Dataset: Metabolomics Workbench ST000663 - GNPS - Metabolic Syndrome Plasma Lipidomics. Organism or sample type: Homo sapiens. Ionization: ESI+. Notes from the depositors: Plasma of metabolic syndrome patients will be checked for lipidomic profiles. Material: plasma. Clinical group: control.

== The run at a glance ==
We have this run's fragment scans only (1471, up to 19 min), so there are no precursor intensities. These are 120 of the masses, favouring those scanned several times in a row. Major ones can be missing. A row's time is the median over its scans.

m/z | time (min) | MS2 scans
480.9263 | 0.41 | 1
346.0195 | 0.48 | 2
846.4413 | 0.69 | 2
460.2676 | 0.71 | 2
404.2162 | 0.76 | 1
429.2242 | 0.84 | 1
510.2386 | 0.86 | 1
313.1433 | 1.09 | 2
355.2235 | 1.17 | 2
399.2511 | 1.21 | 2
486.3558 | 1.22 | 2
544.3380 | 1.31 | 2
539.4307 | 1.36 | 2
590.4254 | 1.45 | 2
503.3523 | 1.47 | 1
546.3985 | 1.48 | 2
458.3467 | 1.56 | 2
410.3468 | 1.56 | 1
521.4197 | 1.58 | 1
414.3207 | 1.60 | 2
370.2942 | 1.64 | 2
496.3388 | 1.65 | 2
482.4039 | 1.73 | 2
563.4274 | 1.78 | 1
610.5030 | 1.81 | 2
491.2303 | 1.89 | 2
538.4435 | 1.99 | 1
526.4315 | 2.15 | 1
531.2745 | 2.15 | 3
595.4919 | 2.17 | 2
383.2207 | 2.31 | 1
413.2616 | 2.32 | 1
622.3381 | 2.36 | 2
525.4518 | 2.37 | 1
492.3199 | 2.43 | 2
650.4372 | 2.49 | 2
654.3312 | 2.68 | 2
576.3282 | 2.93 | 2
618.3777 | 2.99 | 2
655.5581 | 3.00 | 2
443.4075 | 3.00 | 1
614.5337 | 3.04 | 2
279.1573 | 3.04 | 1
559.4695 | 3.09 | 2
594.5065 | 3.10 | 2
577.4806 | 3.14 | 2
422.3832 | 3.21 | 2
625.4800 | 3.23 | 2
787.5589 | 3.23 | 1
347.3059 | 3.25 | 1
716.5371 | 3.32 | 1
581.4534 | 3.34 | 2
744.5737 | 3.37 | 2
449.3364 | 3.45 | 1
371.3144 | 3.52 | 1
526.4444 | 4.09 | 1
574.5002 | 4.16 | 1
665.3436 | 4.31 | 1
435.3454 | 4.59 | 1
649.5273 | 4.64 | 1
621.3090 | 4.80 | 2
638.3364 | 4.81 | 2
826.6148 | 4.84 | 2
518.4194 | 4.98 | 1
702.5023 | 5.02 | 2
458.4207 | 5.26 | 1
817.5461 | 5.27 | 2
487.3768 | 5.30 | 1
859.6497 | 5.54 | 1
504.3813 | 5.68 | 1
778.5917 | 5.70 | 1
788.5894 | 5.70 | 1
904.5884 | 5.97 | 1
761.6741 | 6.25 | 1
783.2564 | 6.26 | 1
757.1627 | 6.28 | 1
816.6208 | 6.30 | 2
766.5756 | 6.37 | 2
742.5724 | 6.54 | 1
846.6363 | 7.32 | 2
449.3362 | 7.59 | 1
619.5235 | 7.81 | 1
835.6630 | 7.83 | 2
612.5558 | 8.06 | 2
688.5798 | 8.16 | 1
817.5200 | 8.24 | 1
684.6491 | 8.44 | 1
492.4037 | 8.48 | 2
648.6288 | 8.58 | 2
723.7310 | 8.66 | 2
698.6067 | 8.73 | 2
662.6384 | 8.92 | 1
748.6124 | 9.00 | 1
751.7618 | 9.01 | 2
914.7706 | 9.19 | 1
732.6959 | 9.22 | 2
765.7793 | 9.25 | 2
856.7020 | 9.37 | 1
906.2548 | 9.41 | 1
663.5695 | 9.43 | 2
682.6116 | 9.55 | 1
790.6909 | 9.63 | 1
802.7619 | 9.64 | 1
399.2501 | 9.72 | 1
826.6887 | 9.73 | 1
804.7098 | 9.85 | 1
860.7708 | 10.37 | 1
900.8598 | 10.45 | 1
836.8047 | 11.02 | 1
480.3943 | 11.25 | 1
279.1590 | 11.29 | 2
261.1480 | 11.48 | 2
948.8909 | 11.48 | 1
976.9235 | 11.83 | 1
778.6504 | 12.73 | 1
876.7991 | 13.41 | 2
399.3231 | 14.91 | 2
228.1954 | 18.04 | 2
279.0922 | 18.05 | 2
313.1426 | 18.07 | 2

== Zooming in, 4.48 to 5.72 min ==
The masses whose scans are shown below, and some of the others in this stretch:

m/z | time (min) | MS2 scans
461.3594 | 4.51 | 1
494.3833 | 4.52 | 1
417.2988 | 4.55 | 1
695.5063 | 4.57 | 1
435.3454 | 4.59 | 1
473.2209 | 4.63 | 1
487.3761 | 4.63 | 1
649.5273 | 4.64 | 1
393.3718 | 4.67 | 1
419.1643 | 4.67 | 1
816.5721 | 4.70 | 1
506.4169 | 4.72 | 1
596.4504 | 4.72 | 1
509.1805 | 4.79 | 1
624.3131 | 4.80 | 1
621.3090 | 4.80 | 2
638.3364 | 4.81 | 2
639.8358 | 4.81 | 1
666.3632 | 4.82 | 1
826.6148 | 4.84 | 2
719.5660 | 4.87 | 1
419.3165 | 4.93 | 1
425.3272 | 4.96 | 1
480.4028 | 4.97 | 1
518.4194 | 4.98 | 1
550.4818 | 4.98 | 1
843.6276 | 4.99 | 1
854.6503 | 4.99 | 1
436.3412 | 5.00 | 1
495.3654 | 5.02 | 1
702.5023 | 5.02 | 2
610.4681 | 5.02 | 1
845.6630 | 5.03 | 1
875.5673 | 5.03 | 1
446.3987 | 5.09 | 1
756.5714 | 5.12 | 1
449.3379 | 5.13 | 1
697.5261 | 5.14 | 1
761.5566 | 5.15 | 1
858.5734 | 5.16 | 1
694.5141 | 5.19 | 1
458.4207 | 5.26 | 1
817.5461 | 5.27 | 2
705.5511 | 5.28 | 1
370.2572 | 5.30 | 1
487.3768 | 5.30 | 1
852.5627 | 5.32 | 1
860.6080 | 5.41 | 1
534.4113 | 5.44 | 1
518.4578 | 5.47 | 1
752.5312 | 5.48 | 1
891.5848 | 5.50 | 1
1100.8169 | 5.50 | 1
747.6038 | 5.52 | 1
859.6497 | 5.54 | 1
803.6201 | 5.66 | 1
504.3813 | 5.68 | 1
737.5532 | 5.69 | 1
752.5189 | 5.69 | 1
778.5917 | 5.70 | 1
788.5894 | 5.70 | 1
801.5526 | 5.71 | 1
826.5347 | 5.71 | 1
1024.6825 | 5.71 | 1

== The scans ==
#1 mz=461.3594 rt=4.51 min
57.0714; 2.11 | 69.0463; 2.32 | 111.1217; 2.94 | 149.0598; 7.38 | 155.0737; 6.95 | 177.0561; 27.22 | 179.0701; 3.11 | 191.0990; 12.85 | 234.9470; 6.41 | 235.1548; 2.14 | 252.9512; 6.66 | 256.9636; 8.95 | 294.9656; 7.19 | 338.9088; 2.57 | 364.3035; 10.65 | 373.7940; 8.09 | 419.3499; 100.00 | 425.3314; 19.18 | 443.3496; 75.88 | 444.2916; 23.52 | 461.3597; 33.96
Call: Tentative composition C29H49O4+. A better scan would help confirm this. Confidence 0.71.
Peak assignments:
461.3597 C29H49O4+ (precursor)
443.3496 C29H47O3+ (H2O lost)
419.3499 C27H47O3+ (C2H2O lost)
149.0598 C9H9O2+

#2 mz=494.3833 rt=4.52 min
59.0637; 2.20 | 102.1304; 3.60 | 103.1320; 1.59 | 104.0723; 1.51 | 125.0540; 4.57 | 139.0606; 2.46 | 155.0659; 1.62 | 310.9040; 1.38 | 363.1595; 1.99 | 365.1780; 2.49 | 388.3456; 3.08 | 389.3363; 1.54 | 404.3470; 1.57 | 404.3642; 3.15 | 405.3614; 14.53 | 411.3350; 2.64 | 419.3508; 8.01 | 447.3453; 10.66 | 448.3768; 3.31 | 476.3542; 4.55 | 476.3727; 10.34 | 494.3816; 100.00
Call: Tentative composition C29H52NO5+. Confidence 0.56.
Peak assignments:
494.3816 C29H52NO5+ (precursor)
476.3727 C29H50NO4+ (H2O lost)
448.3768 C28H50NO3+ (CH2O2 lost)
447.3453 C28H47O4+ (CH5NO lost)
419.3508 C27H47O3+ (C2H5NO2 lost)
405.3614 C26H47NO2+•
404.3642 C27H48O2+•
139.0606 C4H11O5+

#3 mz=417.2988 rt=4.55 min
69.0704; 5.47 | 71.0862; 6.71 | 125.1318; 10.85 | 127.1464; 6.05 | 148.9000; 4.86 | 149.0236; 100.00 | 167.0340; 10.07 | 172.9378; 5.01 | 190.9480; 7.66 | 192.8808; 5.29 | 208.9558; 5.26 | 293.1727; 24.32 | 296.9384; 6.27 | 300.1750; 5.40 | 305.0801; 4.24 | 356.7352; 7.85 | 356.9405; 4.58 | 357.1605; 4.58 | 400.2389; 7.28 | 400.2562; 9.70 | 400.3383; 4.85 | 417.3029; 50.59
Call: Small ions: 125.1318 C9H17+, 71.0862 C5H11+, 69.0704 C5H9+. Formula candidates: C26H41O4+, score 0.30.

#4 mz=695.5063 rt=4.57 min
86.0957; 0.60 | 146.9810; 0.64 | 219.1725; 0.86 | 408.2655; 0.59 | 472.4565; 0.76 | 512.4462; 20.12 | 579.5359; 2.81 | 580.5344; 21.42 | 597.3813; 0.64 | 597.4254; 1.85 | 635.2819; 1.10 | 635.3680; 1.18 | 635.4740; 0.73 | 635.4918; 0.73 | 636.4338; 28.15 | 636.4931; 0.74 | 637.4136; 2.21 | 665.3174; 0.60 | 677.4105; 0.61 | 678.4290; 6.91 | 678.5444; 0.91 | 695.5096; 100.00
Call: [M+Na]+ of SM 32:2;O2, C37H73N2O6P. Confidence 0.93.
Peak assignments:
695.5096 C37H73N2NaO6P+ (precursor)
636.4338 C34H64NNaO6P+ (C3H9N lost)

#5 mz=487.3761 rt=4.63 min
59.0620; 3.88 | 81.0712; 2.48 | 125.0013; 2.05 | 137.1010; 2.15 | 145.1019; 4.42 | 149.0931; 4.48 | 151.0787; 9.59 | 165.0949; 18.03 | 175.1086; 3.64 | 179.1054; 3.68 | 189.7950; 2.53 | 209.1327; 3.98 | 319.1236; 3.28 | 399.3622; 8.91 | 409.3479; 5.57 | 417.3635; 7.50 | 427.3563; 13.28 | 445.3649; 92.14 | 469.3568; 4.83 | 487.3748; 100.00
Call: Tentative composition C31H51O4+. A better scan would help confirm this. Confidence 0.77.
Peak assignments:
487.3748 C31H51O4+ (precursor)
445.3649 C29H49O3+ (C2H2O lost)
427.3563 C29H47O2+ (C2H4O2 lost)
409.3479 C29H45O+ (C2H6O3 lost)
399.3622 C28H47O+ (C3H4O3 lost)
209.1327 C16H17+
145.1019 C11H13+

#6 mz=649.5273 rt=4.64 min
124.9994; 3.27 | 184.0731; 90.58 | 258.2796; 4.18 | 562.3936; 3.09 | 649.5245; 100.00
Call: [M+H]+ of SM 30:0;O2, C35H73N2O6P. Confidence 1.00.
Peak assignments:
649.5245 C35H74N2O6P+ (precursor)
258.2796 C16H36NO+
184.0731 C5H15NO4P+

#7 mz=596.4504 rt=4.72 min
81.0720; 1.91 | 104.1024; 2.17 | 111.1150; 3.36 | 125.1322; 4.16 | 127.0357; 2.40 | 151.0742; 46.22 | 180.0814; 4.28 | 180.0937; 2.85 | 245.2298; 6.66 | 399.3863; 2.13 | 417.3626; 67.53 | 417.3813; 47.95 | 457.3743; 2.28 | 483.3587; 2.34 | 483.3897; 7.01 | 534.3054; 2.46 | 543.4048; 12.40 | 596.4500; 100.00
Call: The ion is C34H62NO7+. A better scan would help confirm this.

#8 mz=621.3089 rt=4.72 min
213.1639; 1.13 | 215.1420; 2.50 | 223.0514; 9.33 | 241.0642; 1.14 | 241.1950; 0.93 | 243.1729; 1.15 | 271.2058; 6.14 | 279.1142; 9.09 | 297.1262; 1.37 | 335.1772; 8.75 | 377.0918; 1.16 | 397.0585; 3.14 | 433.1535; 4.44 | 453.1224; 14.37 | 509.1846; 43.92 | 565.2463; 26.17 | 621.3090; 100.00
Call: C33H51O7P2+; most likely C33H50O7P2 as [M+H]+. No structure assigned. Confidence 0.95. Likely class: Benzene and substituted derivatives.
Peak assignments:
621.3090 C33H51O7P2+ (precursor)
565.2463 C29H43O7P2+ (C4H8 lost)
509.1846 C25H35O7P2+
453.1224 C21H27O7P2+
433.1535 C19H31O7P2+
397.0585 C17H19O7P2+
335.1772 C19H28O3P+
279.1142 C15H20O3P+
271.2058 C19H27O+
223.0514 C11H12O3P+
215.1420 C15H19O+

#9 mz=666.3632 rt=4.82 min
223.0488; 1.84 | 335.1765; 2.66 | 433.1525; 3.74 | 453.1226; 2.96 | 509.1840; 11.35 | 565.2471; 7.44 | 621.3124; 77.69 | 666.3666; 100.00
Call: C37H45FN9O2+ fits the precursor's mass; [M+H]+ of C37H44FN9O2. Structure not assigned.
Peak assignments:
666.3666 C37H45FN9O2+ (precursor)
621.3124 C35H38FN8O2+ (C2H7N lost)
565.2471 C31H30FN8O2+
509.1840 C27H22FN8O2+

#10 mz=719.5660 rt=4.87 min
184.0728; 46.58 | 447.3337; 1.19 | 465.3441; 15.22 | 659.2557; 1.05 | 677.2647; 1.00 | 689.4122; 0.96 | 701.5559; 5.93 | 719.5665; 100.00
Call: C39H80N2O7P+; most likely C39H79N2O7P as [M+H]+. No structure assigned. Confidence 0.92.
Peak assignments:
719.5665 C39H80N2O7P+ (precursor)
701.5559 C39H78N2O6P+ (H2O lost)
465.3441 C23H50N2O5P+
184.0728 C5H15NO4P+

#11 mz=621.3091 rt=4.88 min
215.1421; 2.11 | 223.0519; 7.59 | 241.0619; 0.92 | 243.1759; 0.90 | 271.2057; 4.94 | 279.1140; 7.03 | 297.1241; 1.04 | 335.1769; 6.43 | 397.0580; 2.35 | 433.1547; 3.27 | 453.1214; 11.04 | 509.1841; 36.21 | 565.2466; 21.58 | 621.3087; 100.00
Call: C33H51O7P2+; most likely C33H50O7P2 as [M+H]+. No structure assigned. Confidence 0.95. Likely class: Benzene and substituted derivatives.
Peak assignments:
621.3087 C33H51O7P2+ (precursor)
565.2466 C29H43O7P2+ (C4H8 lost)
509.1841 C25H35O7P2+
453.1214 C21H27O7P2+
433.1547 C19H31O7P2+
397.0580 C17H19O7P2+
335.1769 C19H28O3P+
279.1140 C15H20O3P+
271.2057 C19H27O+
223.0519 C11H12O3P+
215.1421 C15H19O+

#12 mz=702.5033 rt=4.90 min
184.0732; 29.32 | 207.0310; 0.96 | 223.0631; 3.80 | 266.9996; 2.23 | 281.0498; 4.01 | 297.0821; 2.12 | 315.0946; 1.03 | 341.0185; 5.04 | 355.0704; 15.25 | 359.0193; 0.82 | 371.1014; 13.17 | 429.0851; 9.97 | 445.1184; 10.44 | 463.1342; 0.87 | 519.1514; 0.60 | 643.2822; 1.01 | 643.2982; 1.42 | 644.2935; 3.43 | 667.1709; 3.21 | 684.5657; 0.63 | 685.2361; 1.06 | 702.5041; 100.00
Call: [M+H]+ of PC 30:2, C38H72NO8P (rule-based lipid annotation).
Peak assignments:
702.5041 C38H73NO8P+ (precursor)
223.0631 C14H9NO2+•
184.0732 C5H15NO4P+

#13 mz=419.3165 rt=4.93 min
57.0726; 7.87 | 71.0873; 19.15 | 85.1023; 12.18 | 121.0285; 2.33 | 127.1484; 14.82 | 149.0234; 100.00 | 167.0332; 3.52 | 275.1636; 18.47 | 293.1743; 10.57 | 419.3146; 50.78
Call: The ion is C26H43O4+. Confidence 0.99. Likely class: Benzene and substituted derivatives.
Peak assignments:
419.3146 C26H43O4+ (precursor)
293.1743 C17H25O4+
275.1636 C17H23O3+
149.0234 C8H5O3+
127.1484 C9H19+

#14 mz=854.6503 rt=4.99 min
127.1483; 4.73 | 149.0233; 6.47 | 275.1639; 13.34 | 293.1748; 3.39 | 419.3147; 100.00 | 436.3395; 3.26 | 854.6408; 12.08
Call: C52H88NO8+; most likely C26H42O4 as [2M+NH4]+. No structure assigned. Another ion of the same compound would help confirm this. Confidence 0.72.
Peak assignments:
854.6408 C52H88NO8+ (precursor)
419.3147 C26H43O4+
275.1639 C17H23O3+
149.0233 C8H5O3+
127.1483 C9H19+

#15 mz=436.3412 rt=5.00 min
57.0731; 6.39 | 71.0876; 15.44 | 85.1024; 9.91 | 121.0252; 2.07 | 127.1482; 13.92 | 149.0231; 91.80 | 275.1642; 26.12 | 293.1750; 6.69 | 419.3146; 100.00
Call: Appears at about the same time as scan 14, and together they fit one molecule, C26H42O4, as [2M+NH4]+ there and [M+NH4]+ here. Likely Diisononyl phthalate, CC(C)CCCCCCOC(=O)c1ccccc1C(=O)OCCCCCCC(C)C or a close isomer (C26H42O4, [M+NH4]+). Confidence 0.75. Likely class: Benzene and substituted derivatives.
Peak assignments:
419.3146 C26H43O4+ (NH3 lost)
293.1750 C17H25O4+
149.0231 C8H5O3+
127.1482 C9H19+

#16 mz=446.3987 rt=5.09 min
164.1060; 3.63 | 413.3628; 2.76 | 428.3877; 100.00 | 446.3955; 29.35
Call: Tentative composition C29H52NO2+. Confidence 0.73.
Peak assignments:
446.3955 C29H52NO2+ (precursor)
428.3877 C29H50NO+ (H2O lost)
Possible structures for C29H51NO2 [M+H]+ (probability):
10% Cc1c(C)c2c(c(C)c1NO)CCC(C)(CCCC(C)CCCC(C)CCCC(C)C)O2
4% Cc1c(N)c(C)c2c(c1CO)OC(C)(CCCC(C)CCCC(C)CCCC(C)C)CC2 (in silico)
86% other

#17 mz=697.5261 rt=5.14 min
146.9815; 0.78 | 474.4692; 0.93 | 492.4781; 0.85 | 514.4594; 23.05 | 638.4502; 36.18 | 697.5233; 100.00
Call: [M+Na]+ of SM 32:1;O2, C37H75N2O6P. Confidence 0.97.
Peak assignments:
697.5233 C37H75N2NaO6P+ (precursor)
638.4502 C34H66NNaO6P+ (C3H9N lost)

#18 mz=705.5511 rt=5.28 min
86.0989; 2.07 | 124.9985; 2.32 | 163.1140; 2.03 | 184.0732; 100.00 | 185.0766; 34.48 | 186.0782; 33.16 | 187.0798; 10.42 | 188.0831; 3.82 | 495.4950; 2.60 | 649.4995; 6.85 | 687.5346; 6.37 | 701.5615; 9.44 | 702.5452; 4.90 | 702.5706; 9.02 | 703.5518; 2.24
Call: Tentatively the lipid SM 33:1;O3 (C38H77N2O7P, [M+H]+). Confidence 0.57.
Peak assignments:
184.0732 C5H15NO4P+

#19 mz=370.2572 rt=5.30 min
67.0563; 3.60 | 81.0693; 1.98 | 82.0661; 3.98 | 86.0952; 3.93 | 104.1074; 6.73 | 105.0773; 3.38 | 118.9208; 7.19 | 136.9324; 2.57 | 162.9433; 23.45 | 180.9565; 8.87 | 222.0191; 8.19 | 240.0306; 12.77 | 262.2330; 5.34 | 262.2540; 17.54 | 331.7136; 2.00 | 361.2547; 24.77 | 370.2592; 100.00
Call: Small ions: 104.1074 C5H14NO+, 81.0693 C6H9+.

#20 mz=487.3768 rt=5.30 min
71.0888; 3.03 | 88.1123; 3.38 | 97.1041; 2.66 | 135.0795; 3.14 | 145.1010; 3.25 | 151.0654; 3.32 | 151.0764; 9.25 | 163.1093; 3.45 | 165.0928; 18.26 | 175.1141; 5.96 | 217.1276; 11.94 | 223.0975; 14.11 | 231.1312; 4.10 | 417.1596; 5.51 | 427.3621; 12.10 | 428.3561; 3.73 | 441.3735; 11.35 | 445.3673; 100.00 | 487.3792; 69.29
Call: Tentative composition C31H51O4+. A better scan would help confirm this. Confidence 0.76.
Peak assignments:
487.3792 C31H51O4+ (precursor)
445.3673 C29H49O3+ (C2H2O lost)
441.3735 C30H49O2+ (CH2O2 lost)
223.0975 C12H15O4+

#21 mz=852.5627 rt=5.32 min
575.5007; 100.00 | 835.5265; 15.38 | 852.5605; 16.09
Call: C43H83NO13P+; most likely C43H79O13P as [M+NH4]+. No structure assigned. Confidence 0.97.
Peak assignments:
852.5605 C43H83NO13P+ (precursor)
575.5007 C37H67O4+

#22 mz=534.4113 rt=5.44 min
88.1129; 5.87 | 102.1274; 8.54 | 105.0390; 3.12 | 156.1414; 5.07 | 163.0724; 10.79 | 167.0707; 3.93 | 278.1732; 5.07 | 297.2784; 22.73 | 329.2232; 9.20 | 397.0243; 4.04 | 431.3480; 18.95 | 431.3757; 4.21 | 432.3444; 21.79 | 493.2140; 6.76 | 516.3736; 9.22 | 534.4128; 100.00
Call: Small ions: 102.1274 C6H16N+, 88.1129 C5H14N+.

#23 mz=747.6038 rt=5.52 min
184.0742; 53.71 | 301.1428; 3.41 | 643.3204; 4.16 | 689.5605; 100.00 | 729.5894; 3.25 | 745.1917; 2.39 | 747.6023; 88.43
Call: Tentatively the lipid SM 36:1;O3 (C41H83N2O7P, [M+H]+). A better scan would help confirm this. Confidence 0.57.
Peak assignments:
747.6023 C41H84N2O7P+ (precursor)
689.5605 C38H78N2O6P+ (C3H6O lost)
184.0742 C5H15NO4P+

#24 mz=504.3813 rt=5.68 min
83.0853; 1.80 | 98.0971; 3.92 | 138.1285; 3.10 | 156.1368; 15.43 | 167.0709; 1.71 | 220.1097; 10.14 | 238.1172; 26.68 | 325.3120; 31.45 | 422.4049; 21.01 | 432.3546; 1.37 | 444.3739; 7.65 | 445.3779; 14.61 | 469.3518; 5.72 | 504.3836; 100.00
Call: Small ions: 167.0709 C9H11O3+, 138.1285 C9H16N+, 98.0971 C6H12N+, 83.0853 C6H11+.

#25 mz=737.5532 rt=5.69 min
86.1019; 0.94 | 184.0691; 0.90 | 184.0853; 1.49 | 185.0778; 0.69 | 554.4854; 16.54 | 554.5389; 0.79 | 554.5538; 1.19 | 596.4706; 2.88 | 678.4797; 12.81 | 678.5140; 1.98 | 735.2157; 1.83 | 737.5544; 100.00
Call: C40H79N2NaO6P+; most likely C40H79N2O6P as [M+Na]+. No structure assigned. Confidence 0.96.
Peak assignments:
737.5544 C40H79N2NaO6P+ (precursor)
678.4797 C37H70NNaO6P+ (C3H9N lost)

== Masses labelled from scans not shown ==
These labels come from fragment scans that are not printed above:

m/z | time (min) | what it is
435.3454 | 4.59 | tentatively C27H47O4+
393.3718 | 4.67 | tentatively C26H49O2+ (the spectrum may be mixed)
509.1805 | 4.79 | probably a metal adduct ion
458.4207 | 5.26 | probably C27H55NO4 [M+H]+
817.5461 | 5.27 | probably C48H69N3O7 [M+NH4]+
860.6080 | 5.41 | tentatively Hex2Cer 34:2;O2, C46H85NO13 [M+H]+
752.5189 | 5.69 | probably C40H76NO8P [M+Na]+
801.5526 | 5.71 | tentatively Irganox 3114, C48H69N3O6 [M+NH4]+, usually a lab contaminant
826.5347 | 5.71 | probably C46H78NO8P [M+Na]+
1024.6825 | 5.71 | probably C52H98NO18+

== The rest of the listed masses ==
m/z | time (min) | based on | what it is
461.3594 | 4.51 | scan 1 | tentatively C29H49O4+
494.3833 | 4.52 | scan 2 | tentatively C29H52NO5+
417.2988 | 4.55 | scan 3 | unknown
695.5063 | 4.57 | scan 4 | SM 32:2;O2, C37H73N2O6P [M+Na]+
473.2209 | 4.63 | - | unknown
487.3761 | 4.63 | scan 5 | tentatively C31H51O4+
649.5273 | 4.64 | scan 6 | SM 30:0;O2, C35H73N2O6P [M+H]+
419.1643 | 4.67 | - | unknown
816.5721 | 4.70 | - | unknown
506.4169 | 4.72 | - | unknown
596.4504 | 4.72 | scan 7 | probably C34H62NO7+
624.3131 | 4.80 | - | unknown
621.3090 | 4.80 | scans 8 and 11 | probably C33H50O7P2 [M+H]+
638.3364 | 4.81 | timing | probably [M+NH4]+ of the molecule that gives 621.3090 (C33H50O7P2)
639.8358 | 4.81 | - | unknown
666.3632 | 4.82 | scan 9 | probably C37H44FN9O2 [M+H]+
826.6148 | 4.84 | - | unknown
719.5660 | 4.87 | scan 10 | probably C39H79N2O7P [M+H]+
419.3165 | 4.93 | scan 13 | C26H43O4+
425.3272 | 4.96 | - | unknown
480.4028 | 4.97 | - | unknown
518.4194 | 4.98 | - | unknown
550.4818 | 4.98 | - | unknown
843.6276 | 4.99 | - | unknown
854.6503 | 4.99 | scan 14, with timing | probably [2M+NH4]+ of the molecule that gives 436.3412 (likely Diisononyl phthalate or an isomer), usually a lab contaminant
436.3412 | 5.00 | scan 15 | likely Diisononyl phthalate or an isomer, C26H42O4 [M+NH4]+, usually a lab contaminant
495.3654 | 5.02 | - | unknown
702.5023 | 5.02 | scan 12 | PC 30:2, C38H72NO8P [M+H]+
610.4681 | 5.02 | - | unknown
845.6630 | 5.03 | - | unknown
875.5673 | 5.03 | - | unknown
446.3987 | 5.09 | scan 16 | tentatively C29H52NO2+
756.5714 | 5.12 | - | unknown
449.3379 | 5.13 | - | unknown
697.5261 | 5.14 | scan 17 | SM 32:1;O2, C37H75N2O6P [M+Na]+
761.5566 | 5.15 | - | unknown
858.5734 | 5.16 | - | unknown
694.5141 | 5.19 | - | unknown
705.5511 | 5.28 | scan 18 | tentatively SM 33:1;O3, C38H77N2O7P [M+H]+
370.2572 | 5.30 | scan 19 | unknown
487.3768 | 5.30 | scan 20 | tentatively C31H51O4+
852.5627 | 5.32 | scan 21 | probably C43H79O13P [M+NH4]+
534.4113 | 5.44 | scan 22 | unknown
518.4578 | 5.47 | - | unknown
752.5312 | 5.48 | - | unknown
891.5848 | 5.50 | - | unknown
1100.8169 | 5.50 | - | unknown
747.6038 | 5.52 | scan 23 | tentatively SM 36:1;O3, C41H83N2O7P [M+H]+
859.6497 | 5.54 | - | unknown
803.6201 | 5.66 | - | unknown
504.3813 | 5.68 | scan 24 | unknown
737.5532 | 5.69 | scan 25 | probably C40H79N2O6P [M+Na]+
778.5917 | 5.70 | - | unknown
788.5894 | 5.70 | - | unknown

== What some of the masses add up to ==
- At 4.80 min, 2 masses probably come from one molecule, C33H50O7P2: 621.3090 [M+H]+ and 638.3364 [M+NH4]+.
- At 5.00 min, 2 masses probably come from one molecule, likely Diisononyl phthalate or an isomer (C26H42O4), usually a lab contaminant: 436.3412 [M+NH4]+ and 854.6503 [2M+NH4]+.